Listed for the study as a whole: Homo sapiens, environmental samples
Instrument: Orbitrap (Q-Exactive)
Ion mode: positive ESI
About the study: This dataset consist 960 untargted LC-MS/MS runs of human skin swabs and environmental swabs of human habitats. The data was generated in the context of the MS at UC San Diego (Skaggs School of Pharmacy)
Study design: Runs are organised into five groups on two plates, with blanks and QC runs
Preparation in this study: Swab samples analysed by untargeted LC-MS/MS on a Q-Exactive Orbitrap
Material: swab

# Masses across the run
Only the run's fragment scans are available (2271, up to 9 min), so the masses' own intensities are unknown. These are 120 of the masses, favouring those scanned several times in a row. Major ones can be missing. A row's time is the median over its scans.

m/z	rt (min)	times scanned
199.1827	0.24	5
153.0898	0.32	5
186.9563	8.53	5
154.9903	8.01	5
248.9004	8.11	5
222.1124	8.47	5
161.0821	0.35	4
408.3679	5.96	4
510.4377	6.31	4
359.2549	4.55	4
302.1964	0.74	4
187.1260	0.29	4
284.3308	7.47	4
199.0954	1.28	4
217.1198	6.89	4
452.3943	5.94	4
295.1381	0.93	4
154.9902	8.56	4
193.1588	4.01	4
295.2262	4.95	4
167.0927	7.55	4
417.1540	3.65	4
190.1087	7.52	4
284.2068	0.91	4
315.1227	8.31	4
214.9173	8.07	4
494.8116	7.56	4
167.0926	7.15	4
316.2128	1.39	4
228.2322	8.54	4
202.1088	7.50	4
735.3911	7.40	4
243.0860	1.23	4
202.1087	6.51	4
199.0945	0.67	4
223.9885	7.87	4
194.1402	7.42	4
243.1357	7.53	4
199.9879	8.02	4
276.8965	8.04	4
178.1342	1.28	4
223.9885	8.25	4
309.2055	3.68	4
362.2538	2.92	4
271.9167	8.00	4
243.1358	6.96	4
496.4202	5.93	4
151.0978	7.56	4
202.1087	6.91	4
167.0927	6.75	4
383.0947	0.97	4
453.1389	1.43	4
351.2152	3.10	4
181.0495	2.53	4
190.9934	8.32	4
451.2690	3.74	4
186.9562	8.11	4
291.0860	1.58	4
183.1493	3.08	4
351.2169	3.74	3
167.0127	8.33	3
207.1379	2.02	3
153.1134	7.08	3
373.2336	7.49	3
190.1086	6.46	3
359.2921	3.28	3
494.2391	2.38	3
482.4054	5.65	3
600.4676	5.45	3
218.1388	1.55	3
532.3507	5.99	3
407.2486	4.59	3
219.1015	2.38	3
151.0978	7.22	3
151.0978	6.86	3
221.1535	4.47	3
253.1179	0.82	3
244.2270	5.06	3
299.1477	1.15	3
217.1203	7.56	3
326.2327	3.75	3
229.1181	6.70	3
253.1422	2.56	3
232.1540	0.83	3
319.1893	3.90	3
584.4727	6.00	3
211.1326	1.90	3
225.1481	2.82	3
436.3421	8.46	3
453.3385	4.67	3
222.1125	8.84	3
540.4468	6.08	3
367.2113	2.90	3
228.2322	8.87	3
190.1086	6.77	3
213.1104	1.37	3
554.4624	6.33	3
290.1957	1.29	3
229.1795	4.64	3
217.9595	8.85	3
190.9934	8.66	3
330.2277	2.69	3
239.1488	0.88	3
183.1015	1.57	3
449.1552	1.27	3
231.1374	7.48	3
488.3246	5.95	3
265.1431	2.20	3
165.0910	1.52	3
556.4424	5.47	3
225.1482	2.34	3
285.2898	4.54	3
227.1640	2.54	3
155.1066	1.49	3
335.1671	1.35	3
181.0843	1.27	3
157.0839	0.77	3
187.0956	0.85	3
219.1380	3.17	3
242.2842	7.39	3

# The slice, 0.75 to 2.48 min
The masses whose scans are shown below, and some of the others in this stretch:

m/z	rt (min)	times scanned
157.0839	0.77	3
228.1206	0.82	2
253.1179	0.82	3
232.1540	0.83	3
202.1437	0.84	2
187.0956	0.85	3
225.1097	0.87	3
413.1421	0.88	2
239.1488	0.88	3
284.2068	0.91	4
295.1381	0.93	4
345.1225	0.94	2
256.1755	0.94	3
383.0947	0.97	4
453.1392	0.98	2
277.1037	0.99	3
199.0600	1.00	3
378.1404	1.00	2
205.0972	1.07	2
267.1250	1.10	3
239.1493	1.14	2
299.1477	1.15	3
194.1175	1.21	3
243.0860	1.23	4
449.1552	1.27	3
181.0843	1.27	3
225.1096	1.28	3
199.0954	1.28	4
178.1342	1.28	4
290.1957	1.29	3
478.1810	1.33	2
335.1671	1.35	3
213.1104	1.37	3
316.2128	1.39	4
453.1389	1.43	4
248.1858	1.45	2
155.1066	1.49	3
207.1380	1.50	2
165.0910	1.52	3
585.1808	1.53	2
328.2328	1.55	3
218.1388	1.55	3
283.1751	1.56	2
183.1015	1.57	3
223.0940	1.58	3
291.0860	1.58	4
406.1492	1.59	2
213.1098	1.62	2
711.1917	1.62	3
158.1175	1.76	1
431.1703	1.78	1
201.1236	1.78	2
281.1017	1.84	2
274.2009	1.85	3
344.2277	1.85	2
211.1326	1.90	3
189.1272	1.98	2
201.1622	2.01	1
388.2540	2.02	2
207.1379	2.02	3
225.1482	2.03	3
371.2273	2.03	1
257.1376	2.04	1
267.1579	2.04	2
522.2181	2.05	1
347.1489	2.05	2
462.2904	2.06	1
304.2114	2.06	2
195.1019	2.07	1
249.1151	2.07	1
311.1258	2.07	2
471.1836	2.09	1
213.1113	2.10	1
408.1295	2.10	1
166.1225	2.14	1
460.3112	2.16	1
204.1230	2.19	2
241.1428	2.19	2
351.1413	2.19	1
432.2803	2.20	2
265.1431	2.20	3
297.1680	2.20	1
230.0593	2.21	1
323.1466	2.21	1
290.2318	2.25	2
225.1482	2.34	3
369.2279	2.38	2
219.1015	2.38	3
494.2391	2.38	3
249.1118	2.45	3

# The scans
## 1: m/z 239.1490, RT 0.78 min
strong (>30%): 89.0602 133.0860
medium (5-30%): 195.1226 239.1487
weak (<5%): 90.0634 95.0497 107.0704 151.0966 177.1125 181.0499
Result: Ion formula C10H23O6+; adduct and structure open. Possibly formed in the source.
Peaks:
  89.0602 C4H9O2+
  133.0860 C6H13O3+
  177.1125 C8H17O4+ loss of C2H6O2
  195.1226 C8H19O5+ loss of C2H4O
  239.1487 precursor

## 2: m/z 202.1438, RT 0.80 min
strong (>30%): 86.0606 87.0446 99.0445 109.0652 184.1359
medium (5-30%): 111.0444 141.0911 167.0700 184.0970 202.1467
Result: C10H20NO3+; most likely C10H19NO3 as [M+H]+. No structure assigned.
Peaks:
  86.0606 C4H8NO+
  87.0446 C4H7O2+
  99.0445 C5H7O2+
  109.0652 C7H9O+
  111.0444 C6H7O2+
  141.0911 C8H13O2+ loss of C2H7NO

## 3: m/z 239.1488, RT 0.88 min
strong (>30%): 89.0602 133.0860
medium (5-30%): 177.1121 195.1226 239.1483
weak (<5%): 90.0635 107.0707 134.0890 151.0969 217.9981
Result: Ion formula C10H23O6+; adduct and structure open. Class: Organooxygen compounds. Possibly formed in the source.
Peaks:
  89.0602 C4H9O2+
  133.0860 C6H13O3+
  151.0969 C6H15O4+ loss of C4H8O2
  177.1121 C8H17O4+ loss of C2H6O2
  195.1226 C8H19O5+ loss of C2H4O
  239.1483 precursor

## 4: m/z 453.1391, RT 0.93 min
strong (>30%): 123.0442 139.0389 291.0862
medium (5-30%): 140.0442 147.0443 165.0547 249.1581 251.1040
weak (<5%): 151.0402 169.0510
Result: C21H25O11+; most likely C21H24O11 as [M+H]+. No structure assigned. Class: Flavonoids.
Peaks:
  123.0442 C7H7O2+
  139.0389 C7H7O3+
  147.0443 C9H7O2+
  165.0547 C9H9O3+
  291.0862 C15H15O6+
Structure candidates for C21H24O11 [M+H]+, most likely first:
  Catechin 7-O-glucopyranoside, OCC1OC(Oc2cc(O)c3c(c2)OC(c2ccc(O)c(O)c2)C(O)C3)C(O)C(O)C1O, p=0.50
  Catechin-5-O-glucoside, OCC1OC(Oc2cc(O)cc3c2CC(O)C(c2ccc(O)c(O)c2)O3)C(O)C(O)C1O, p=0.17
  Catechin 4'-O-glucopyranoside, OCC1OC(Oc2ccc(C3Oc4cc(O)cc(O)c4CC3O)cc2O)C(O)C(O)C1O, p=0.07
  Catechin 3'-glucoside, OCC1OC(Oc2cc(C3Oc4cc(O)cc(O)c4CC3O)ccc2O)C(O)C(O)C1O, p=0.05
  something else, p=0.21

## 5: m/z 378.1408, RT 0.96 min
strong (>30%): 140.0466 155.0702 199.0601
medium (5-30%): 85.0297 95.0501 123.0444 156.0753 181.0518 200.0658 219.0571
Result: [M+NH4]+ of C15H20O10: Glucosyringic acid, COc1cc(C(=O)O)cc(OC)c1OC1OC(CO)C(O)C(O)C1O, or an isomer much like it. Class: Tannins.
Peaks:
  95.0501 C6H7O+
  123.0444 C7H7O2+
  140.0466 C7H8O3+•
  155.0702 C8H11O3+
  199.0601 C9H11O5+
Structure candidates for C15H20O10 [M+NH4]+, most likely first:
  Glucosyringic acid, COc1cc(C(=O)O)cc(OC)c1OC1OC(CO)C(O)C(O)C1O, p=0.40
  Benzoic acid + 1O, 2MeO, O-Hex, COc1cc(C(=O)OC2OC(CO)C(O)C(O)C2O)cc(OC)c1O, p=0.12
  something else, p=0.48

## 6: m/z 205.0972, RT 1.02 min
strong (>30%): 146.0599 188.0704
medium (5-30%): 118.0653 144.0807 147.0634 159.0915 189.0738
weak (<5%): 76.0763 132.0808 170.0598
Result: Level 2: Tryptophan | C11H12N2O2 | [M+H]+ | NC(Cc1c[nH]c2ccccc12)C(=O)O Alternative with the same formula: O=C(O)CNCc1c[nH]c2ccccc12.
Peaks:
  118.0653 C8H8N+ loss of C3H5NO2
  132.0808 C9H10N+ loss of C2H3NO2
  144.0807 C10H10N+ loss of CH3NO2
  146.0599 C9H8NO+ loss of C2H5NO
  159.0915 C10H11N2+ loss of CH2O2
  170.0598 C11H8NO+ loss of H2O + NH3
  188.0704 C11H10NO2+ loss of NH3

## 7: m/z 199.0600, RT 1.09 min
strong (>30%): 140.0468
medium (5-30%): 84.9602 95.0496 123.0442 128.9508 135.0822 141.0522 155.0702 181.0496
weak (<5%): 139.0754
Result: [M+H]+ of C9H10O5. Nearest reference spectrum Syringic acid, COc1cc(C(=O)O)cc(OC)c1O; the fit is partial, so an isomer is as likely. (Benzenoids > Benzene and substituted derivatives).
Peaks:
  95.0496 C6H7O+
  123.0442 C7H7O2+ loss of C2H4O3
  140.0468 C7H8O3+•
  155.0702 C8H11O3+ loss of CO2
  181.0496 C9H9O4+ loss of H2O

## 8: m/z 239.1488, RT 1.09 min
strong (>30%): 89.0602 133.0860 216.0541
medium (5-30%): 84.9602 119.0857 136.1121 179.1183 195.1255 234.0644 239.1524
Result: Ion formula C10H23O6+; adduct and structure open. Possibly formed in the source.
Peaks:
  89.0602 C4H9O2+
  119.0857 C9H11+
  133.0860 C6H13O3+

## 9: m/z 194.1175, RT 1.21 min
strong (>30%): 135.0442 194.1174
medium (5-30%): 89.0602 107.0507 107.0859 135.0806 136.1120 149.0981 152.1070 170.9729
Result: Ion formula C11H16NO2+; adduct and structure open.
Peaks:
  107.0859 C8H11+ loss of C3H5NO2
  135.0442 C8H7O2+ loss of C3H9N
  135.0806 C9H11O+ loss of C2H5NO
  136.1120 C9H14N+ loss of C2H2O2
  152.1070 C9H14NO+ loss of C2H2O
  194.1174 precursor

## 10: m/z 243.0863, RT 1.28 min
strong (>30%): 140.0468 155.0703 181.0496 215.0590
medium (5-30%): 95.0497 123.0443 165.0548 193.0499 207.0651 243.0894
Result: C11H15O6+; most likely C11H14O6 as [M+H]+. No structure assigned. Class: Organooxygen compounds.
Peaks:
  95.0497 C6H7O+
  123.0443 C7H7O2+
  140.0468 C7H8O3+•
  155.0703 C8H11O3+ loss of C3H4O3
  165.0548 C9H9O3+ loss of C2H6O3
  181.0496 C9H9O4+ loss of C2H6O2
  193.0499 C10H9O4+
  207.0651 C11H11O4+ loss of 2 H2O
  243.0894 precursor
Structure candidates for C11H14O6 [M+H]+, most likely first:
  2,3-dihydroxy-1-(4-hydroxy-3,5-dimethoxyphenyl)propan-1-one, COc1cc(C(=O)C(O)CO)cc(OC)c1O, p=0.48
  methyl 2-hydroxy-2-(4-hydroxy-3,5-dimethoxyphenyl)acetate, COC(=O)C(O)c1cc(OC)c(O)c(OC)c1, p=0.04
  something else, p=0.48

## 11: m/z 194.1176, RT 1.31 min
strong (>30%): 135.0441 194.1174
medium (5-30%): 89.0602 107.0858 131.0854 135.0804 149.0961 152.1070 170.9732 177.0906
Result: Ion formula C11H16NO2+; adduct and structure open.
Peaks:
  107.0858 C8H11+ loss of C3H5NO2
  131.0854 C10H11+ loss of CH5NO2
  135.0441 C8H7O2+ loss of C3H9N
  135.0804 C9H11O+ loss of C2H5NO
  149.0961 C10H13O+ loss of CH3NO
  152.1070 C9H14NO+ loss of C2H2O
  177.0906 C11H13O2+ loss of NH3
  194.1174 precursor

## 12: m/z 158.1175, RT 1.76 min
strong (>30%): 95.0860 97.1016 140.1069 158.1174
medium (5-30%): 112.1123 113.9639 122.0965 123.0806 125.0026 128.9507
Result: Ion formula C8H16NO2+; adduct and structure open.
Peaks:
  95.0860 C7H11+ loss of CH5NO2
  97.1016 C7H13+ loss of CH3NO2
  112.1123 C7H14N+ loss of CH2O2
  122.0965 C8H12N+ loss of 2 H2O
  123.0806 C8H11O+ loss of H2O + NH3
  140.1069 C8H14NO+ loss of H2O
  158.1174 precursor

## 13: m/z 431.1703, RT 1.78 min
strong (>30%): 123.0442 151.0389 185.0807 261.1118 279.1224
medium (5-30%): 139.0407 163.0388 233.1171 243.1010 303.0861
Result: C23H27O8+; most likely C23H26O8 as [M+H]+. No structure assigned.
Peaks:
  123.0442 C7H7O2+
  151.0389 C8H7O3+
  163.0388 C9H7O3+
  185.0807 C9H13O4+
  233.1171 C14H17O3+
  243.1010 C15H15O3+
  261.1118 C15H17O4+
  279.1224 C15H19O5+
  303.0861 C16H15O6+

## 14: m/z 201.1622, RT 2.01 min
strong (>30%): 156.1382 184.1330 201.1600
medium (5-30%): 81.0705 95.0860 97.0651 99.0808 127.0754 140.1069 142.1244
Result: C10H21N2O2+; most likely C10H20N2O2 as [M+H]+. No structure assigned.
Peaks:
  81.0705 C6H9+
  95.0860 C7H11+
  97.0651 C6H9O+
  99.0808 C6H11O+
  127.0754 C7H11O2+ loss of C3H10N2
  140.1069 C8H14NO+ loss of C2H7NO
  156.1382 C9H18NO+ loss of CH3NO
  184.1330 C10H18NO2+ loss of NH3
  201.1600 precursor

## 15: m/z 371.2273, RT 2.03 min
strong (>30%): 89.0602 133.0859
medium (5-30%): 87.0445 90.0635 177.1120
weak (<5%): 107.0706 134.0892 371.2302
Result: Ion formula C16H35O9+; adduct and structure open. Class: Organooxygen compounds.
Peaks:
  87.0445 C4H7O2+
  89.0602 C4H9O2+
  133.0859 C6H13O3+
  177.1120 C8H17O4+
  371.2302 precursor

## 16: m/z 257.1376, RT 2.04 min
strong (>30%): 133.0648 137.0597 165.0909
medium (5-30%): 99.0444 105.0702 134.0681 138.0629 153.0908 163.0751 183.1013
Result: C13H21O5+; most likely C13H20O5 as [M+H]+. No structure assigned.
Peaks:
  99.0444 C5H7O2+
  105.0702 C8H9+
  133.0648 C9H9O+
  137.0597 C8H9O2+
  153.0908 C9H13O2+
  163.0751 C10H11O2+
  165.0909 C10H13O2+ loss of C3H8O3
  183.1013 C10H15O3+ loss of C3H6O2
Structure candidates for C13H20O5 [M+H]+, most likely first:
  2-[4-(3-Hydroxypropyl)-2-methoxyphenoxy]-1,3-propanediol, COc1cc(CCCO)ccc1OC(CO)CO, p=0.18
  something else, p=0.82

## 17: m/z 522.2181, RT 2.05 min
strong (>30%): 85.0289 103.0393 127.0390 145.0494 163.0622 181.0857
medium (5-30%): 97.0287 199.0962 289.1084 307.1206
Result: Ion formula C22H36NO13+; adduct and structure open.
Peaks:
  85.0289 C4H5O2+
  97.0287 C5H5O2+
  103.0393 C4H7O3+
  127.0390 C6H7O3+
  145.0494 C6H9O4+
  163.0622 C9H9NO2+•
  181.0857 C10H13O3+
  199.0962 C10H15O4+

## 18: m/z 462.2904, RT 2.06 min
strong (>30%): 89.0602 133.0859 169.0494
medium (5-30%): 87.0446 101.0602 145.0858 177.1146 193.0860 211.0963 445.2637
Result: C19H44NO11+; most likely C19H40O11 as [M+NH4]+. No structure assigned. Class: Glycerolipids.
Peaks:
  87.0446 C4H7O2+
  89.0602 C4H9O2+
  101.0602 C5H9O2+
  133.0859 C6H13O3+
  145.0858 C7H13O3+
  169.0494 C8H9O4+
  177.1146 C11H15NO+•
  193.0860 C11H13O3+
  211.0963 C11H15O4+
  445.2637 C19H41O11+ loss of NH3

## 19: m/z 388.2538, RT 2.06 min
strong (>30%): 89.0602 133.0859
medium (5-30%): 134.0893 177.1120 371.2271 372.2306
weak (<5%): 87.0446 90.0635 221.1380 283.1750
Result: Likely Octaethylene glycol, OCCOCCOCCOCCOCCOCCOCCOCCO (C16H34O9, [M+NH4]+). Class: Organooxygen compounds.
Peaks:
  87.0446 C4H7O2+
  89.0602 C4H9O2+
  133.0859 C6H13O3+
  177.1120 C8H17O4+
  371.2271 C16H35O9+ loss of NH3
Structure candidates for C16H34O9 [M+NH4]+, most likely first:
  Octaethylene glycol, OCCOCCOCCOCCOCCOCCOCCOCCO, p=0.90
  something else, p=0.10

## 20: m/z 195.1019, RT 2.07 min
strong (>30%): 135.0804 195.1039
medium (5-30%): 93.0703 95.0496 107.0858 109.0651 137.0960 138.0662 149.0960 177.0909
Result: Ion formula C11H15O3+; adduct and structure open.
Peaks:
  93.0703 C7H9+
  95.0496 C6H7O+
  107.0858 C8H11+ loss of C3H4O3
  109.0651 C7H9O+ loss of C4H6O2
  135.0804 C9H11O+ loss of C2H4O2
  137.0960 C9H13O+ loss of C2H2O2
  149.0960 C10H13O+ loss of CH2O2
  177.0909 C11H13O2+ loss of H2O
  195.1039 precursor

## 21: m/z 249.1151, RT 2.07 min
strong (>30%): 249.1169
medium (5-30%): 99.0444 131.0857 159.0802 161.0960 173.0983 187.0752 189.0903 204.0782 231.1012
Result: Small ions: 131.0857 C10H11+, 99.0444 C5H7O2+.

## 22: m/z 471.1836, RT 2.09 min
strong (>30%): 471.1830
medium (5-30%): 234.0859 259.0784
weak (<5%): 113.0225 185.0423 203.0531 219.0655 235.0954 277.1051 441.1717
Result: C20H32NaO11+; most likely C20H32O11 as [M+Na]+. No structure assigned. Class: Benzene and substituted derivatives.
Peaks:
  113.0225 C5H5O3+
  185.0423 C6H10NaO5+
  203.0531 C6H12NaO6+
  219.0655 C12H11O4+
  234.0859 C11H15NaO4+•
  259.0784 C9H16NaO7+
  277.1051 C13H18NaO5+
  471.1830 precursor
Structure candidates for C20H32O11 [M+Na]+, most likely first:
  COc1cc(CCCO)cc(OC)c1OC(CO)COC1OC(CO)C(O)C(O)C1O (in silico), p=0.19
  COc1cc(OC(CO)COC2OC(CO)C(O)C(O)C2O)c(OC)cc1CCCO, p=0.13
  something else, p=0.68

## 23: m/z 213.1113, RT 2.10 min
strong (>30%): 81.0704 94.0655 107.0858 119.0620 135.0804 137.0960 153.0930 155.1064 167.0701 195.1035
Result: C11H17O4+; most likely C11H16O4 as [M+H]+. No structure assigned.
Peaks:
  81.0704 C6H9+
  107.0858 C8H11+
  135.0804 C9H11O+ loss of C2H6O3
  137.0960 C9H13O+ loss of C2H4O3
  155.1064 C9H15O2+ loss of C2H2O2
  167.0701 C9H11O3+ loss of C2H6O

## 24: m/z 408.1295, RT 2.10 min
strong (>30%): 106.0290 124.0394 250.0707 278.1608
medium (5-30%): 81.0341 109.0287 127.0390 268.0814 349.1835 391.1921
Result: C19H22NO9+; most likely C19H21NO9 as [M+H]+. No structure assigned. Class: Organooxygen compounds.
Peaks:
  81.0341 C5H5O+
  106.0290 C6H4NO+
  109.0287 C6H5O2+
  124.0394 C6H6NO2+
  127.0390 C6H7O3+
  250.0707 C12H12NO5+
  268.0814 C12H14NO6+
Structure candidates for C19H21NO9 [M+H]+, most likely first:
  COc1cc(O)ccc1OC1OC(COC(=O)c2cccnc2)C(O)C(O)C1O (in silico), p=0.07
  COc1cc(OC2OC(COC(=O)c3cccnc3)C(O)C(O)C2O)ccc1O (in silico), p=0.03
  something else, p=0.90

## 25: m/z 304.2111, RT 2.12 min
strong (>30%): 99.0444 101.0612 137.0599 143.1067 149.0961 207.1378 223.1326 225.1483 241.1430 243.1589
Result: Tentative composition C15H30NO5+. This scan alone may not settle the call.
Peaks:
  99.0444 C5H7O2+
  137.0599 C8H9O2+
  143.1067 C8H15O2+
  149.0961 C10H13O+
  207.1378 C13H19O2+
  223.1326 C13H19O3+
  225.1483 C13H21O3+
  241.1430 C13H21O4+
  243.1589 C13H23O4+ loss of C2H7NO

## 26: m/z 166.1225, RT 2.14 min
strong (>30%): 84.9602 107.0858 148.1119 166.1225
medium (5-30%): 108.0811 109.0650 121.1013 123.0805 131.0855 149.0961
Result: Ion formula C10H16NO+; adduct and structure open.
Peaks:
  107.0858 C8H11+ loss of C2H5NO
  108.0811 C7H10N+ loss of C3H6O
  109.0650 C7H9O+ loss of C3H7N
  121.1013 C9H13+ loss of CH3NO
  123.0805 C8H11O+ loss of C2H5N
  131.0855 C10H11+ loss of H2O + NH3
  148.1119 C10H14N+ loss of H2O
  149.0961 C10H13O+ loss of NH3
  166.1225 precursor

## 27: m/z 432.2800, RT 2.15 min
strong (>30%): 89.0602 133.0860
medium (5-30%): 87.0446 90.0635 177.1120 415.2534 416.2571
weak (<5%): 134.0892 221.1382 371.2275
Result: Likely Nonaethylene glycol, OCCOCCOCCOCCOCCOCCOCCOCCOCCO (C18H38O10, [M+NH4]+). Class: Organooxygen compounds.
Peaks:
  87.0446 C4H7O2+
  89.0602 C4H9O2+
  133.0860 C6H13O3+
  177.1120 C8H17O4+
  415.2534 C18H39O10+ loss of NH3
Structure candidates for C18H38O10 [M+NH4]+, most likely first:
  Nonaethylene glycol, OCCOCCOCCOCCOCCOCCOCCOCCOCCO, p=0.88
  something else, p=0.12

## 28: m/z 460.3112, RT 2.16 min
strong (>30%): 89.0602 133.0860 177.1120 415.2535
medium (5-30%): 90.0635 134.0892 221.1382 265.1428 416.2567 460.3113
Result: Tentatively PEG-10EO, CCOCCOCCOCCOCCOCCOCCOCCOCCOCCO (C20H42O10, [M+NH4]+). Class: Organooxygen compounds.
Peaks:
  89.0602 C4H9O2+
  133.0860 C6H13O3+
  177.1120 C8H17O4+
  221.1382 C10H21O5+
  415.2535 C18H39O10+ loss of C2H7N
  460.3113 precursor
Structure candidates for C20H42O10 [M+NH4]+, most likely first:
  PEG-10EO, CCOCCOCCOCCOCCOCCOCCOCCOCCOCCO, p=0.55
  something else, p=0.45

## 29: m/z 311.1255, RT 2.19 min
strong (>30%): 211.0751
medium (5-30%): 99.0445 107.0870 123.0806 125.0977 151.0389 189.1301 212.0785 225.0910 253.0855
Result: Small ions: 123.0806 C8H11O+, 99.0445 C5H7O2+.

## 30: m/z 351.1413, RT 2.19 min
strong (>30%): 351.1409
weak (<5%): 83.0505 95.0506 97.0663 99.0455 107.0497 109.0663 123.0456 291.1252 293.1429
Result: Tentative composition C16H24NaO7+. This scan alone may not settle the call.

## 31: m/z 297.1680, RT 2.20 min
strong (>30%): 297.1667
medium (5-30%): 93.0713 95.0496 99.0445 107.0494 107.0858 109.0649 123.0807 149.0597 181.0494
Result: Tentative composition C14H26NaO5+.
Peaks:
  95.0496 C6H7O+
  99.0445 C5H7O2+
  107.0494 C7H7O+
  107.0858 C8H11+
  109.0649 C7H9O+
  123.0807 C8H11O+
  149.0597 C9H9O2+
  297.1667 precursor

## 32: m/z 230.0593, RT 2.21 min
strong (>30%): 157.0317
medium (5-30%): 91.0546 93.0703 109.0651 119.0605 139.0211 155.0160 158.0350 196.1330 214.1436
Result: Tentatively [(4-methylphenyl)sulfonylamino]urea, Cc1ccc(S(=O)(=O)NNC(N)=O)cc1 (C8H11N3O3S, [M+H]+). Class: Benzene and substituted derivatives.
Peaks:
  91.0546 C7H7+
  93.0703 C7H9+
  109.0651 C7H9O+
  119.0605 C7H7N2+
  139.0211 C7H7OS+ loss of CH5N3O2
  155.0160 C7H7O2S+ loss of CH5N3O
  157.0317 C7H9O2S+ loss of CH3N3O
Structure candidates for C8H11N3O3S [M+H]+, most likely first:
  [(4-methylphenyl)sulfonylamino]urea, Cc1ccc(S(=O)(=O)NNC(N)=O)cc1, p=0.52
  1-amino-1-(4-methylphenyl)sulfonylurea, Cc1ccc(S(=O)(=O)N(N)C(N)=O)cc1, p=0.04
  something else, p=0.44

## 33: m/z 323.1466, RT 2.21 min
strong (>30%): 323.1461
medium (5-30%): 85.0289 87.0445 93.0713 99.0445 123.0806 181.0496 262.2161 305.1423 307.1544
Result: Ion formula C15H24NaO6+; adduct and structure open. This scan alone may not settle the call.

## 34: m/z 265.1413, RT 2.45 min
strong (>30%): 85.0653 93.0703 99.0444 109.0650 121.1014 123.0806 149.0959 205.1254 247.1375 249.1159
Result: Small ions: 149.0959 C10H13O+, 123.0806 C8H11O+, 121.1014 C9H13+, 109.0650 C7H9O+, 99.0444 C5H7O2+, 93.0703 C7H9+, 85.0653 C5H9O+.

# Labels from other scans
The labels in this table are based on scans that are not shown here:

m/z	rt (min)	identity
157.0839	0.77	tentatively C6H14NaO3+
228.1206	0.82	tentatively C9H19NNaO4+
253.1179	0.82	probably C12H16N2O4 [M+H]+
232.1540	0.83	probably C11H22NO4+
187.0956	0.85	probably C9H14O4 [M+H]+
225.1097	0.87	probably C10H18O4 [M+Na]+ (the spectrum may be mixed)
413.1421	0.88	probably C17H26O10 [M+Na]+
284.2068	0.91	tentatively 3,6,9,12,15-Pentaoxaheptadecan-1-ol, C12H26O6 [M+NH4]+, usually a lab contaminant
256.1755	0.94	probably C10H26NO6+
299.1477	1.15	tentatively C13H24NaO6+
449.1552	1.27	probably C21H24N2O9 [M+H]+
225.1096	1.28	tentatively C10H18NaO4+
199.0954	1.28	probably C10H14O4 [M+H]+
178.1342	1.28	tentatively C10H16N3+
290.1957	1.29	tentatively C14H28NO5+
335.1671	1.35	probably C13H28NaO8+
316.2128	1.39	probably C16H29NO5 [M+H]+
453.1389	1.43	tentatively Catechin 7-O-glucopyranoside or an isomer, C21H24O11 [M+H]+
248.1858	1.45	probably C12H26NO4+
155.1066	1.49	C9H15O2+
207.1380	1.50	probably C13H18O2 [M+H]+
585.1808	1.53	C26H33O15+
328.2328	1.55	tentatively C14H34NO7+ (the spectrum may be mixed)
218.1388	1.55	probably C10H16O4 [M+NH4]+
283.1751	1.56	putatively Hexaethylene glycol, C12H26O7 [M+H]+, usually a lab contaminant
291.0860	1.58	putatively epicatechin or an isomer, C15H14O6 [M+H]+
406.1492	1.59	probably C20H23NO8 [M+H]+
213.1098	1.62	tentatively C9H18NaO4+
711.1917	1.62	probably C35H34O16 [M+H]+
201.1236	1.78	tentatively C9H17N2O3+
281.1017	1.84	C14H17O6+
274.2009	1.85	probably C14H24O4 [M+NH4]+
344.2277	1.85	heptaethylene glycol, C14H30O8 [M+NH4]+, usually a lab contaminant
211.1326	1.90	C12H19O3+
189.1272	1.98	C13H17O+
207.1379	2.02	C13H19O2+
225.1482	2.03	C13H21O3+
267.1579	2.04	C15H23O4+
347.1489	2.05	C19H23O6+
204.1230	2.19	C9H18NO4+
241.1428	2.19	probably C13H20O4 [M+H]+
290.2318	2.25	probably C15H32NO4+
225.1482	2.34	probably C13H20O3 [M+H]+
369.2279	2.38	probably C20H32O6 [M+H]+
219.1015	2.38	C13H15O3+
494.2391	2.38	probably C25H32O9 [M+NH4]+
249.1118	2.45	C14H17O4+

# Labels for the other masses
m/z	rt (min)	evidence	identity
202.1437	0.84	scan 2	probably C10H19NO3 [M+H]+
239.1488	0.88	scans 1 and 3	C10H23O6+
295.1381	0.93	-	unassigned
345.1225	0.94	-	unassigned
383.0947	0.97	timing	probably [M+Na]+ of the molecule that gives 378.1404 (Glucosyringic acid or an isomer)
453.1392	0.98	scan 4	probably C21H24O11 [M+H]+
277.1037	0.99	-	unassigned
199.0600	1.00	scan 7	tentatively Syringic acid or an isomer, C9H10O5 [M+H]+
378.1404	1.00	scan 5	Glucosyringic acid or an isomer, C15H20O10 [M+NH4]+
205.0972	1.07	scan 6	putatively Tryptophan or an isomer, C11H12N2O2 [M+H]+
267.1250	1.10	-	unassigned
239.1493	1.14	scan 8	C10H23O6+
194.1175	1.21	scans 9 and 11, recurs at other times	C11H16NO2+ (perhaps background, or a peak's tail)
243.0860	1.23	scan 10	probably C11H14O6 [M+H]+
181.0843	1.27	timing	probably [M+H-H2O]+ of the molecule that gives 199.0954 (C10H14O4)
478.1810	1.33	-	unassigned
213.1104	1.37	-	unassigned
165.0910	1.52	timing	probably [M+H-2H2O]+ of the molecule that gives 218.1388 (C10H16O4)
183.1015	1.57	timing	probably [M+H-H2O]+ of the molecule that gives 218.1388 (C10H16O4)
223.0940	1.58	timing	probably [M+Na]+ of the molecule that gives 218.1388 (C10H16O4)
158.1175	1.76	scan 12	C8H16NO2+
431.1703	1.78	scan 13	probably C23H26O8 [M+H]+
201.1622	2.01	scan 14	probably C10H20N2O2 [M+H]+
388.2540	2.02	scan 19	likely Octaethylene glycol, C16H34O9 [M+NH4]+, usually a lab contaminant
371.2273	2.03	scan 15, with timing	probably [M+H]+ of the molecule that gives 388.2540 (likely Octaethylene glycol), usually a lab contaminant
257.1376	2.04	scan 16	probably C13H20O5 [M+H]+
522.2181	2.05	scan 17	C22H36NO13+
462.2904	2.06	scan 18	probably C19H40O11 [M+NH4]+
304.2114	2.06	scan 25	tentatively C15H30NO5+
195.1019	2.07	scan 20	C11H15O3+
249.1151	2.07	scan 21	unassigned
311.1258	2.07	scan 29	unassigned
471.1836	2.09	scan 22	probably C20H32O11 [M+Na]+
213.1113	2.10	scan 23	probably C11H16O4 [M+H]+
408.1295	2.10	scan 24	probably C19H21NO9 [M+H]+
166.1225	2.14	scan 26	C10H16NO+
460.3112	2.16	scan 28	tentatively PEG-10EO, C20H42O10 [M+NH4]+, usually a lab contaminant
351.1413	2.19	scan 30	tentatively C16H24NaO7+
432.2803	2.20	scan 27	likely Nonaethylene glycol, C18H38O10 [M+NH4]+, usually a lab contaminant
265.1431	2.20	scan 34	unassigned
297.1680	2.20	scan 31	tentatively C14H26NaO5+
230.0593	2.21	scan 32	tentatively [(4-methylphenyl)sulfonylamino]urea, C8H11N3O3S [M+H]+
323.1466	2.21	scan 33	probably C15H24NaO6+

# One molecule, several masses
- At 1.00 min, 2 masses probably come from one molecule, Glucosyringic acid or an isomer (C15H20O10): 378.1404 [M+NH4]+ and 383.0947 [M+Na]+.
- At 1.28 min, 2 masses probably come from one molecule, C10H14O4: 199.0954 [M+H]+ and 181.0843 [M+H-H2O]+.
- At 1.55 min, 4 masses probably come from one molecule, C10H16O4: 218.1388 [M+NH4]+, 223.0940 [M+Na]+, 183.1015 [M+H-H2O]+ and 165.0910 [M+H-2H2O]+.
- At 2.02 min, 2 masses probably come from one molecule, likely Octaethylene glycol (C16H34O9), usually a lab contaminant: 388.2540 [M+NH4]+ and 371.2273 [M+H]+.